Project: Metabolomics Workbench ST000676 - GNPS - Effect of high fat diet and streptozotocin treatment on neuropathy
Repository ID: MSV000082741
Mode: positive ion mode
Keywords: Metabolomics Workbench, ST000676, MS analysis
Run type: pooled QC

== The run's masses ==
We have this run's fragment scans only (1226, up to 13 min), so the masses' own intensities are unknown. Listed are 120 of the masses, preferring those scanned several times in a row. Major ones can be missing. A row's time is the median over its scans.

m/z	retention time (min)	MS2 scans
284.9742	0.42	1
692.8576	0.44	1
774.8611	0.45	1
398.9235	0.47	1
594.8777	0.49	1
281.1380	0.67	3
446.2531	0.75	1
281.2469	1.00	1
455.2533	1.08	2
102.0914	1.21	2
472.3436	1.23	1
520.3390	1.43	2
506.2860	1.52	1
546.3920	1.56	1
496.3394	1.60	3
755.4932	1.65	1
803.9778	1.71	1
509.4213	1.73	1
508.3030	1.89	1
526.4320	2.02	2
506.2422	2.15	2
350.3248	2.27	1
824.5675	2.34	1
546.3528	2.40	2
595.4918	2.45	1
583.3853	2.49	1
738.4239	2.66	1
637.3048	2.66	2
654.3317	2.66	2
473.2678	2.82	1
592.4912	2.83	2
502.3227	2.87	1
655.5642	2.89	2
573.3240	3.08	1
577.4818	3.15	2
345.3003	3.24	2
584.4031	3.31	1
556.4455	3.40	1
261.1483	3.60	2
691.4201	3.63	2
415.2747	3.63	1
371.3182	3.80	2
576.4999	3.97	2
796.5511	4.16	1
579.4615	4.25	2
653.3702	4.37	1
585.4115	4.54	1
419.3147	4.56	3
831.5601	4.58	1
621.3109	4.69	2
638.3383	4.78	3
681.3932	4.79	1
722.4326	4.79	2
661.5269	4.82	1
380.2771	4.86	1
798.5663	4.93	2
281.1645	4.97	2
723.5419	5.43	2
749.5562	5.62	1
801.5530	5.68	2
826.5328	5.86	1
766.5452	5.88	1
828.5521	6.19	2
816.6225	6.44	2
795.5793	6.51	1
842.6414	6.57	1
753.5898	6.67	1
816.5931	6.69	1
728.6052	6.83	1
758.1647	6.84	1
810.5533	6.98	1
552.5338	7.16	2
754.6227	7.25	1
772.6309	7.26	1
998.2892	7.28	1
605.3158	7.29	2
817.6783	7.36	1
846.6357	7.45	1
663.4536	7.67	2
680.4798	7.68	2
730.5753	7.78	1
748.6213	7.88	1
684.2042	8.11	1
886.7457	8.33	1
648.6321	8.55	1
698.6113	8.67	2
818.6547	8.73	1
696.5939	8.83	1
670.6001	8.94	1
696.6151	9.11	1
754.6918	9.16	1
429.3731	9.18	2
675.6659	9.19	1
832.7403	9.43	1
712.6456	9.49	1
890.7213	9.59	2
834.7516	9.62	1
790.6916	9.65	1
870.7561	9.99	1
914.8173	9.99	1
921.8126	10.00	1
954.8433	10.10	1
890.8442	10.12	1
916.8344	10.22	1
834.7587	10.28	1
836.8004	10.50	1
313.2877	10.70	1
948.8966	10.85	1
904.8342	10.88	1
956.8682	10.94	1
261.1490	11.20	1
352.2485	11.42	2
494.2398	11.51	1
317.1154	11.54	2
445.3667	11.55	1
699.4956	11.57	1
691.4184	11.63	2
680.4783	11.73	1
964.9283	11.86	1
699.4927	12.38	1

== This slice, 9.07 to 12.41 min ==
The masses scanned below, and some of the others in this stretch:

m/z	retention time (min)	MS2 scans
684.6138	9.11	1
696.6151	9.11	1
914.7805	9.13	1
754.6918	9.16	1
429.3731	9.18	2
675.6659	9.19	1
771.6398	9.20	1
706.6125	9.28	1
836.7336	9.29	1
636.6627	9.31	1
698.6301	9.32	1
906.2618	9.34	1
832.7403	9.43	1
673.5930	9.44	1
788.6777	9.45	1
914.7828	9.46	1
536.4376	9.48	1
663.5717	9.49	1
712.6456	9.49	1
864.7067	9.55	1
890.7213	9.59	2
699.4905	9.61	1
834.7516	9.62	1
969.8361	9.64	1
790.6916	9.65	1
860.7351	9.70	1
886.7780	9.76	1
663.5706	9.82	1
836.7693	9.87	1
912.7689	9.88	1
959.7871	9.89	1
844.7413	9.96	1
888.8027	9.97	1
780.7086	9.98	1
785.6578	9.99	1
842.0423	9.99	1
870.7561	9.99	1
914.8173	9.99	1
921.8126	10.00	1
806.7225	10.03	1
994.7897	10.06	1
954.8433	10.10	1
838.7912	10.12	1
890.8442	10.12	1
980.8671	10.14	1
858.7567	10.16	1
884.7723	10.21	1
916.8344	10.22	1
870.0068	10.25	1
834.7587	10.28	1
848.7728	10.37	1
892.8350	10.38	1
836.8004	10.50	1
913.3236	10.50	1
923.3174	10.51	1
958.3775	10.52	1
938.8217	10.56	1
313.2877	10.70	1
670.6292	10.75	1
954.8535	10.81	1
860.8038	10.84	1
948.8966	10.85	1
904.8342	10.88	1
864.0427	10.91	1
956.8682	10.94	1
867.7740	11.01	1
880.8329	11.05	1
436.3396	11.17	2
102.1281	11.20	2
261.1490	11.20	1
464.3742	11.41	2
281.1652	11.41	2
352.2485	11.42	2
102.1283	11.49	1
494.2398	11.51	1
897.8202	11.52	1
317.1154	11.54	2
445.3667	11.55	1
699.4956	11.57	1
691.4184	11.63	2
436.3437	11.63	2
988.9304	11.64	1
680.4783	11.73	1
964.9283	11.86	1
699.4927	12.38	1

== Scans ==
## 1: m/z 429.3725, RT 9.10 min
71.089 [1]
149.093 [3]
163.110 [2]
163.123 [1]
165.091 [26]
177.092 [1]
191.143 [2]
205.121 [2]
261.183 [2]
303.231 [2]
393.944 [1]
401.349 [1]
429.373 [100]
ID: Ion formula C29H49O2+; adduct and structure open. A better scan would help confirm this.
Assigned peaks:
165.091: C10H13O2+
191.143: C13H19O+
303.231: C20H31O2+
429.373: precursor

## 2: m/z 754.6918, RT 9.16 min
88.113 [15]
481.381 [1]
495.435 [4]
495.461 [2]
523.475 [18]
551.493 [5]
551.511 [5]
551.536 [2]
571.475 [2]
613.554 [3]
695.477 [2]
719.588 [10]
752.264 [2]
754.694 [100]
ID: Ion formula C46H92NO6+; adduct and structure open. Class: Glycerolipids.
Assigned peaks:
523.475: C33H63O4+
551.536: C36H71O3+
754.694: precursor

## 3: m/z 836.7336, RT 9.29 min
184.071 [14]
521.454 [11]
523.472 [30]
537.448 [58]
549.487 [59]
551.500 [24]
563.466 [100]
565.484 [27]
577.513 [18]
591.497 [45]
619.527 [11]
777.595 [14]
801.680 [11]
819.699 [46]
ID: Ion formula C51H98NO7+; adduct and structure open.
Assigned peaks:
521.454: C33H61O4+
523.472: C33H63O4+
537.448: C33H61O5+
549.487: C35H65O4+
551.500: C35H67O4+
563.466: C35H63O5+
565.484: C35H65O5+
591.497: C37H67O5+
619.527: C39H71O5+

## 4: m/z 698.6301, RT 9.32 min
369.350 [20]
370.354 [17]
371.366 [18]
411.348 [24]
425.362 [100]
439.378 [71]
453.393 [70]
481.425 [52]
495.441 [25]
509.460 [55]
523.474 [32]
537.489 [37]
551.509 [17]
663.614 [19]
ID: Lipid: TG 39:0 (C42H80O6, [M+NH4]+).
Assigned peaks:
369.350: C27H45+
371.366: C27H47+
411.348: C25H47O4+
425.362: C26H49O4+
439.378: C27H51O4+
453.393: C28H53O4+
481.425: C30H57O4+
495.441: C31H59O4+
509.460: C32H61O4+
523.474: C33H63O4+
537.489: C34H65O4+

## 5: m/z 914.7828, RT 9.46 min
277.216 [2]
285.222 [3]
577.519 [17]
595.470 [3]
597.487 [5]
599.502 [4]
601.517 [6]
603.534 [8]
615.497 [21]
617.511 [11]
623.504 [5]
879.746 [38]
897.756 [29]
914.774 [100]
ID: Tentative composition C57H104NO7+.
Assigned peaks:
277.216: C18H29O2+
285.222: C20H29O+
577.519: C37H69O4+
597.487: C39H65O4+
599.502: C39H67O4+
601.517: C39H69O4+
603.534: C39H71O4+
615.497: C39H67O5+
617.511: C39H69O5+
879.746: C57H99O6+ (H2O + NH3 lost)
897.756: C57H101O7+ (NH3 lost)
914.774: precursor

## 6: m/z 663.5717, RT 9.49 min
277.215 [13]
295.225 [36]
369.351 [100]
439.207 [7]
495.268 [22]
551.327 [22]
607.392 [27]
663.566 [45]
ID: Likely formula C45H74O3 ([M+H]+, ion C45H75O3+). Class: Steroids and steroid derivatives.
Assigned peaks:
277.215: C18H29O2+
295.225: C18H31O3+
369.351: C27H45+
663.566: precursor

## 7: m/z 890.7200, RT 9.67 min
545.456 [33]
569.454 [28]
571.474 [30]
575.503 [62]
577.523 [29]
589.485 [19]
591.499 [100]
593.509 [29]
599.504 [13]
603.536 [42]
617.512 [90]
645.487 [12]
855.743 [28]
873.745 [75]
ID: Ion formula C57H96NO6+; adduct and structure open.
Assigned peaks:
545.456: C35H61O4+
569.454: C37H61O4+
571.474: C37H63O4+
575.503: C37H67O4+
589.485: C37H65O5+
591.499: C37H67O5+
599.504: C39H67O4+
603.536: C39H71O4+
617.512: C39H69O5+
645.487: C43H65O4+

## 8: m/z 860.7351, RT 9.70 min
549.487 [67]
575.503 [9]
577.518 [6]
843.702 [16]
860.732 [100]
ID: Likely formula C53H94O7 ([M+NH4]+, ion C53H98NO7+).
Assigned peaks:
549.487: C35H65O4+
575.503: C37H67O4+
577.518: C37H69O4+
843.702: C53H95O7+ (NH3 lost)
860.732: precursor

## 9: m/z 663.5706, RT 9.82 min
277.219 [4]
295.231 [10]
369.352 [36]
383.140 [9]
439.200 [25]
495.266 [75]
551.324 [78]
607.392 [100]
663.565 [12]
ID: Ion formula C45H75O3+; adduct and structure open. A better scan would help confirm this.

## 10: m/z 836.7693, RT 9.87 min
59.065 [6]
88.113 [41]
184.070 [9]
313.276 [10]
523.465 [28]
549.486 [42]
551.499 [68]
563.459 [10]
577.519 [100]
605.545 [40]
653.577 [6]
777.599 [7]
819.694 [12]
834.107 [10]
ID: Precursor ion composition C52H102NO6+; no structure assigned.
Assigned peaks:
549.486: C35H65O4+
577.519: C37H69O4+

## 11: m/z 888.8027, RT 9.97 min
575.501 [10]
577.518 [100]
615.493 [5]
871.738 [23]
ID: Likely formula C56H102O6 ([M+NH4]+, ion C56H106NO6+).
Assigned peaks:
575.501: C37H67O4+
577.518: C37H69O4+

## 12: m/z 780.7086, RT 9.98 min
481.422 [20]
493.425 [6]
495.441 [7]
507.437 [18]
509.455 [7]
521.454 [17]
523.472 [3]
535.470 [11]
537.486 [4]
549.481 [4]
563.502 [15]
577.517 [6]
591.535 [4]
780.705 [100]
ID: [M+NH4]+ of TG 45:1, C48H90O6 (rule-based lipid annotation).
Assigned peaks:
481.422: C30H57O4+
493.425: C31H57O4+
495.441: C31H59O4+
507.437: C32H59O4+
509.455: C32H61O4+
521.454: C33H61O4+
523.472: C33H63O4+
535.470: C34H63O4+
537.486: C34H65O4+
563.502: C36H67O4+
577.517: C37H69O4+
591.535: C38H71O4+
780.705: precursor

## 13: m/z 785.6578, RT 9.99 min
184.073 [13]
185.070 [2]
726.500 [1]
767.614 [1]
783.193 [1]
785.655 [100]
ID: Comes out with scan 12, and the two masses fit one molecule, C48H90O6, as [M+NH4]+ there and [M+Na]+ here. Going by this scan only: Fragments are those of a sphingomyelin. Mass fits SM 40:2;O2, C45H89N2O6P, as [M+H]+.
Assigned peaks:
184.073: C5H15NO4P+
785.655: precursor

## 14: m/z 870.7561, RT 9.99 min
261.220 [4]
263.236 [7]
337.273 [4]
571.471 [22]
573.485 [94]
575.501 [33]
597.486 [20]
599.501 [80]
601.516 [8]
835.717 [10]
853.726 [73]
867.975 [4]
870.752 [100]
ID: [M+NH4]+ of TG 52:5, C55H96O6 (rule-based lipid annotation).
Assigned peaks:
261.220: C18H29O+
263.236: C18H31O+
337.273: C21H37O3+
571.471: C37H63O4+
573.485: C37H65O4+
575.501: C37H67O4+
597.486: C39H65O4+
599.501: C39H67O4+
601.516: C39H69O4+
835.717: C55H95O5+ (H2O + NH3 lost)
853.726: C55H97O6+ (NH3 lost)
870.752: precursor

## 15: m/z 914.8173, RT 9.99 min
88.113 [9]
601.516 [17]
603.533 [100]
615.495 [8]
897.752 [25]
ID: Likely formula C58H104O6 ([M+NH4]+, ion C58H108NO6+).
Assigned peaks:
601.516: C39H69O4+
603.533: C39H71O4+
615.495: C39H67O5+

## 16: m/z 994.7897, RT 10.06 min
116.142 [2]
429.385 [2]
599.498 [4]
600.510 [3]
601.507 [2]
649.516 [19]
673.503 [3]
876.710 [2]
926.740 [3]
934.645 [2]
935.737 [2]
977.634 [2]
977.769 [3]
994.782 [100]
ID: Tentative composition C65H104NO6+.
Assigned peaks:
601.507: C38H67NO4+•
649.516: C43H69O4+
673.503: C44H67NO4+•
876.710: C56H94NO6+
926.740: C64H96NO3+
994.782: precursor

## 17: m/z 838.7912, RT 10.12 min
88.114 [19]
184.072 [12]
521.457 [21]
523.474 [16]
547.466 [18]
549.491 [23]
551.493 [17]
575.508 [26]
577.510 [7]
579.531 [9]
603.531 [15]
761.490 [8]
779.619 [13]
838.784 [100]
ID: Formula only (level 4): ion C52H104NO6+; adduct uncertain.
Assigned peaks:
523.474: C33H63O4+
579.531: C37H71O4+
838.784: precursor

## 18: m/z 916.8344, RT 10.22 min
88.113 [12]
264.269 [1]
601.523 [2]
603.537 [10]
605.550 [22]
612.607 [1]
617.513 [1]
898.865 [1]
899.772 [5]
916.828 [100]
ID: Ion formula C58H110NO6+; adduct and structure open.
Assigned peaks:
264.269: C18H34N+
601.523: C39H69O4+
603.537: C39H71O4+
605.550: C39H73O4+
612.607: C42H78NO+
617.513: C39H69O5+
916.828: precursor

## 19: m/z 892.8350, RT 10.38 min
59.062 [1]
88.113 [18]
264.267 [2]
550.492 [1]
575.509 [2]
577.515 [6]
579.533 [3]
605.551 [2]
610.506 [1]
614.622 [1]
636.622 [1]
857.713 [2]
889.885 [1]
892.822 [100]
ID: Ion formula C56H110NO6+; adduct and structure open.
Assigned peaks:
264.267: C18H34N+
579.533: C37H71O4+
605.551: C39H73O4+
610.506: C36H68NO6+
614.622: C42H80NO+
892.822: precursor

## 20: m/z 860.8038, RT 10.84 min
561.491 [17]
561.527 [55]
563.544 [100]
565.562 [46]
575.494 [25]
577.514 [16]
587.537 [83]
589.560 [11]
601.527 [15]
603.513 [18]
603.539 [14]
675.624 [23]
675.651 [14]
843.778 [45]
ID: Ion formula C55H106NO5+; adduct and structure open. Class: Glycerolipids.
Assigned peaks:
561.491: C36H65O4+
561.527: C37H69O3+
563.544: C37H71O3+
575.494: C36H65NO4+•
587.537: C39H71O3+
589.560: C39H73O3+
675.624: C44H83O4+
843.778: C55H103O5+ (NH3 lost)

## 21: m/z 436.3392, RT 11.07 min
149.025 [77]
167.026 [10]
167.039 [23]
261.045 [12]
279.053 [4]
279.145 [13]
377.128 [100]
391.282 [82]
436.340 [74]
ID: Likely formula C26H42O4 ([M+NH4]+, ion C26H46NO4+). A better scan would help confirm this.
Assigned peaks:
149.025: C8H5O3+
391.282: C24H39O4+ (C2H7N lost)
436.340: precursor

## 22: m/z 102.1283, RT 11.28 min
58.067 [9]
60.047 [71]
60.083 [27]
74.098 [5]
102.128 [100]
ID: Tentative composition C6H16N+.

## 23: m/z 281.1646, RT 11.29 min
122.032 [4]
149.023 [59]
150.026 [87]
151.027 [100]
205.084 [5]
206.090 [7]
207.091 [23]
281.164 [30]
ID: Tentative composition C16H23O4+. What was isolated is the M+2 isotope of that ion.

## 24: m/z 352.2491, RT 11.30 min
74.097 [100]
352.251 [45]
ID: Tentative composition C20H34NO4+.
Ranked candidates for C20H33NO4 [M+H]+:
CCN(CC)CC(C)C(C)OC(=O)c1ccc(OCC(C)(C)O)cc1 (in silico): 9%
CCCOCc1cc(C(=O)CC)ccc1OCC(O)CN(CC)CC: 7%
other: 84%
Assigned peaks:
74.097: C4H12N+
352.251: precursor

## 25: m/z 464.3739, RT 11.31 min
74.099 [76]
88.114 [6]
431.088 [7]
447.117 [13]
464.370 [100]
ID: Tentative composition C28H50NO4+. A better scan would help confirm this.

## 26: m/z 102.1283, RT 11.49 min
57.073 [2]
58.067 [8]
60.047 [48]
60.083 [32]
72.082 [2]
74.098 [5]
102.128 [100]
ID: Tentative composition C6H16N+.

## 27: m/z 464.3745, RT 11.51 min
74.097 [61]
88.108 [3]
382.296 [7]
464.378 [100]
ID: Fragments with one fitting formula: 74.097 C4H12N+. Tentative formulas, best first: C28H50NO4+ 0.49.

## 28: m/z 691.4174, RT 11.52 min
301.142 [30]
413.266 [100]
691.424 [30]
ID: Tentative composition C40H60NaO8+. A better scan would help confirm this.

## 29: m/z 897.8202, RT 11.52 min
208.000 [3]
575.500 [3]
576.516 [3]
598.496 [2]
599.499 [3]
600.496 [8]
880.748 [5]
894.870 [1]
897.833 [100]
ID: Tentative composition C57H110NaO5+. This ion alone may not settle the call.

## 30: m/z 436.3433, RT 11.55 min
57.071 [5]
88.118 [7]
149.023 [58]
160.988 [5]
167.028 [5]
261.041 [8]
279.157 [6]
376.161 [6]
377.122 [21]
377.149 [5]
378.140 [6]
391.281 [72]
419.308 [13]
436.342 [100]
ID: Likely formula C26H42O4 ([M+NH4]+, ion C26H46NO4+). A better scan would help confirm this.
Assigned peaks:
57.071: C4H9+
149.023: C8H5O3+
279.157: C16H23O4+
391.281: C24H39O4+ (C2H7N lost)
436.342: precursor

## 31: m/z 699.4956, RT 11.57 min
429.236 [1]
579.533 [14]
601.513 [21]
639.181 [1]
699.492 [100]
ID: Likely formula C37H73O8P ([M+Na]+, ion C37H73NaO8P+).
Assigned peaks:
429.236: C20H39NaO6P+
579.533: C35H72NaO4+
601.513: C37H70NaO4+ (H3PO4 lost)
699.492: precursor

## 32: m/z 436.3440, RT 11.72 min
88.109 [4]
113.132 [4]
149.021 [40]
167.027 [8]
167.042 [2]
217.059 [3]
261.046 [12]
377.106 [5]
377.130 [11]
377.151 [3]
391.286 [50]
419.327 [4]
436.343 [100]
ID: Losses from the precursor: C2H7N to 391.286. Fragments with one fitting formula: 113.132 C8H17+.

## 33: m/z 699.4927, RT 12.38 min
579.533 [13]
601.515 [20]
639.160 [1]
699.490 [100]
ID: Likely formula C37H73O8P ([M+Na]+, ion C37H73NaO8P+).
Assigned peaks:
579.533: C35H72NaO4+
601.515: C37H70NaO4+ (H3PO4 lost)
699.490: precursor

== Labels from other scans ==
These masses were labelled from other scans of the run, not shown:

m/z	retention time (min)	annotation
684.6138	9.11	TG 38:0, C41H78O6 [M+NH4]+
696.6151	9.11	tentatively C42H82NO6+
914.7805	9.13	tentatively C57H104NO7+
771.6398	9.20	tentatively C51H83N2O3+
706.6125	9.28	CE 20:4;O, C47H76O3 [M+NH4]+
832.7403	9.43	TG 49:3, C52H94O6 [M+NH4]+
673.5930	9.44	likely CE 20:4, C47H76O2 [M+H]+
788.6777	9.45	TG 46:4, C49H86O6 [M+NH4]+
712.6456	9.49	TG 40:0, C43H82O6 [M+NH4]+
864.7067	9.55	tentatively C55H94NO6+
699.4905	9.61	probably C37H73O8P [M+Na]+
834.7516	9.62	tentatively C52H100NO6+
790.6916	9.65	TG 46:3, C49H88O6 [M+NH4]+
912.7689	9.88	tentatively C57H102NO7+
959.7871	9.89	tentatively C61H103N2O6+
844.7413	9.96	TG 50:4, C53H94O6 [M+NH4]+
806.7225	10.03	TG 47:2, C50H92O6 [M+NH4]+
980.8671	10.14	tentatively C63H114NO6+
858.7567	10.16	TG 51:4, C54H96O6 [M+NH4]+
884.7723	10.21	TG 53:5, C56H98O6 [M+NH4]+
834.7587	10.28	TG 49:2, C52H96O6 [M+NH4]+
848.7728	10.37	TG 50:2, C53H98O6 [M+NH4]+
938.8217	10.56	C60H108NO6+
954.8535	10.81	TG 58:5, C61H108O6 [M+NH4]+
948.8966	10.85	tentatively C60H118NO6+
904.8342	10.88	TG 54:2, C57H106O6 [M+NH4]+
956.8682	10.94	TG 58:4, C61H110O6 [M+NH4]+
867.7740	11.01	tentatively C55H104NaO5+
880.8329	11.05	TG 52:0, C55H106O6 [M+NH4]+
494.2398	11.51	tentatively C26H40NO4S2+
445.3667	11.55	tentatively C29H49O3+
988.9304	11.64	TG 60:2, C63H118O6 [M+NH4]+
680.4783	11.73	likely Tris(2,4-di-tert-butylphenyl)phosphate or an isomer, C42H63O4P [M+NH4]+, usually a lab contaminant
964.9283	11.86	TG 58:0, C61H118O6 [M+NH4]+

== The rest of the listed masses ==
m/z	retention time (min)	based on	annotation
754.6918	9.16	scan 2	C46H92NO6+
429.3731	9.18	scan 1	probably C29H49O2+
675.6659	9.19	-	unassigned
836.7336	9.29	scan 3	C51H98NO7+
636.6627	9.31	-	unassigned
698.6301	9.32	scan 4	TG 39:0, C42H80O6 [M+NH4]+
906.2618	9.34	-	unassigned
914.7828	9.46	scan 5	tentatively C57H104NO7+
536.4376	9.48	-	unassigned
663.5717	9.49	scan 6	probably C45H74O3 [M+H]+
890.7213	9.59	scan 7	C57H96NO6+
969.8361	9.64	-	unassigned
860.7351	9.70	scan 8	probably C53H94O7 [M+NH4]+
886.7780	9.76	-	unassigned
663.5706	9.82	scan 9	probably C45H75O3+
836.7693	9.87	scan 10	C52H102NO6+
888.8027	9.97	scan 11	probably C56H102O6 [M+NH4]+
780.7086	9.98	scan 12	TG 45:1, C48H90O6 [M+NH4]+
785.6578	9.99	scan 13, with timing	SM 40:2;O2, C45H89N2O6P [M+H]+, though it may just be [M+Na]+ of the molecule that gives 780.7086 (TG 45:1)
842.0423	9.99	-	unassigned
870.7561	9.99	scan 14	TG 52:5, C55H96O6 [M+NH4]+
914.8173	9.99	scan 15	probably C58H104O6 [M+NH4]+
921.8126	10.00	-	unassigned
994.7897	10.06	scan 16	tentatively C65H104NO6+
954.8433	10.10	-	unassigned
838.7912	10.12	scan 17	C52H104NO6+
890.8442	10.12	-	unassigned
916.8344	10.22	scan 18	C58H110NO6+
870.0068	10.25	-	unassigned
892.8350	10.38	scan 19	C56H110NO6+
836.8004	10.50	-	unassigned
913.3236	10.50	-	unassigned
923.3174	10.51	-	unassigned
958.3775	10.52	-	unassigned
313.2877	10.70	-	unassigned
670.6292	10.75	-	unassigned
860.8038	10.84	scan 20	C55H106NO5+
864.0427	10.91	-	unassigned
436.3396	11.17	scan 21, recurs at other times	probably C26H42O4 [M+NH4]+ (perhaps background, or a peak's tail)
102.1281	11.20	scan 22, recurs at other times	tentatively C6H16N+ (perhaps background, or a peak's tail)
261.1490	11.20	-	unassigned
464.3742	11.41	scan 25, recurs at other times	tentatively C28H50NO4+ (perhaps background, or a peak's tail)
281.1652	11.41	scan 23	perhaps an isotope peak of C16H23O4+
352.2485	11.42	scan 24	tentatively C20H34NO4+
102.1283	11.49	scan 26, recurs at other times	tentatively C6H16N+ (perhaps background, or a peak's tail)
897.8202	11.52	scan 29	tentatively C57H110NaO5+
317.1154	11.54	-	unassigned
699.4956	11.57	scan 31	probably C37H73O8P [M+Na]+
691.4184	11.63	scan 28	tentatively C40H60NaO8+
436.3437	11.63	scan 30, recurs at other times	probably C26H42O4 [M+NH4]+ (perhaps background, or a peak's tail)
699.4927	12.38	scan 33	probably C37H73O8P [M+Na]+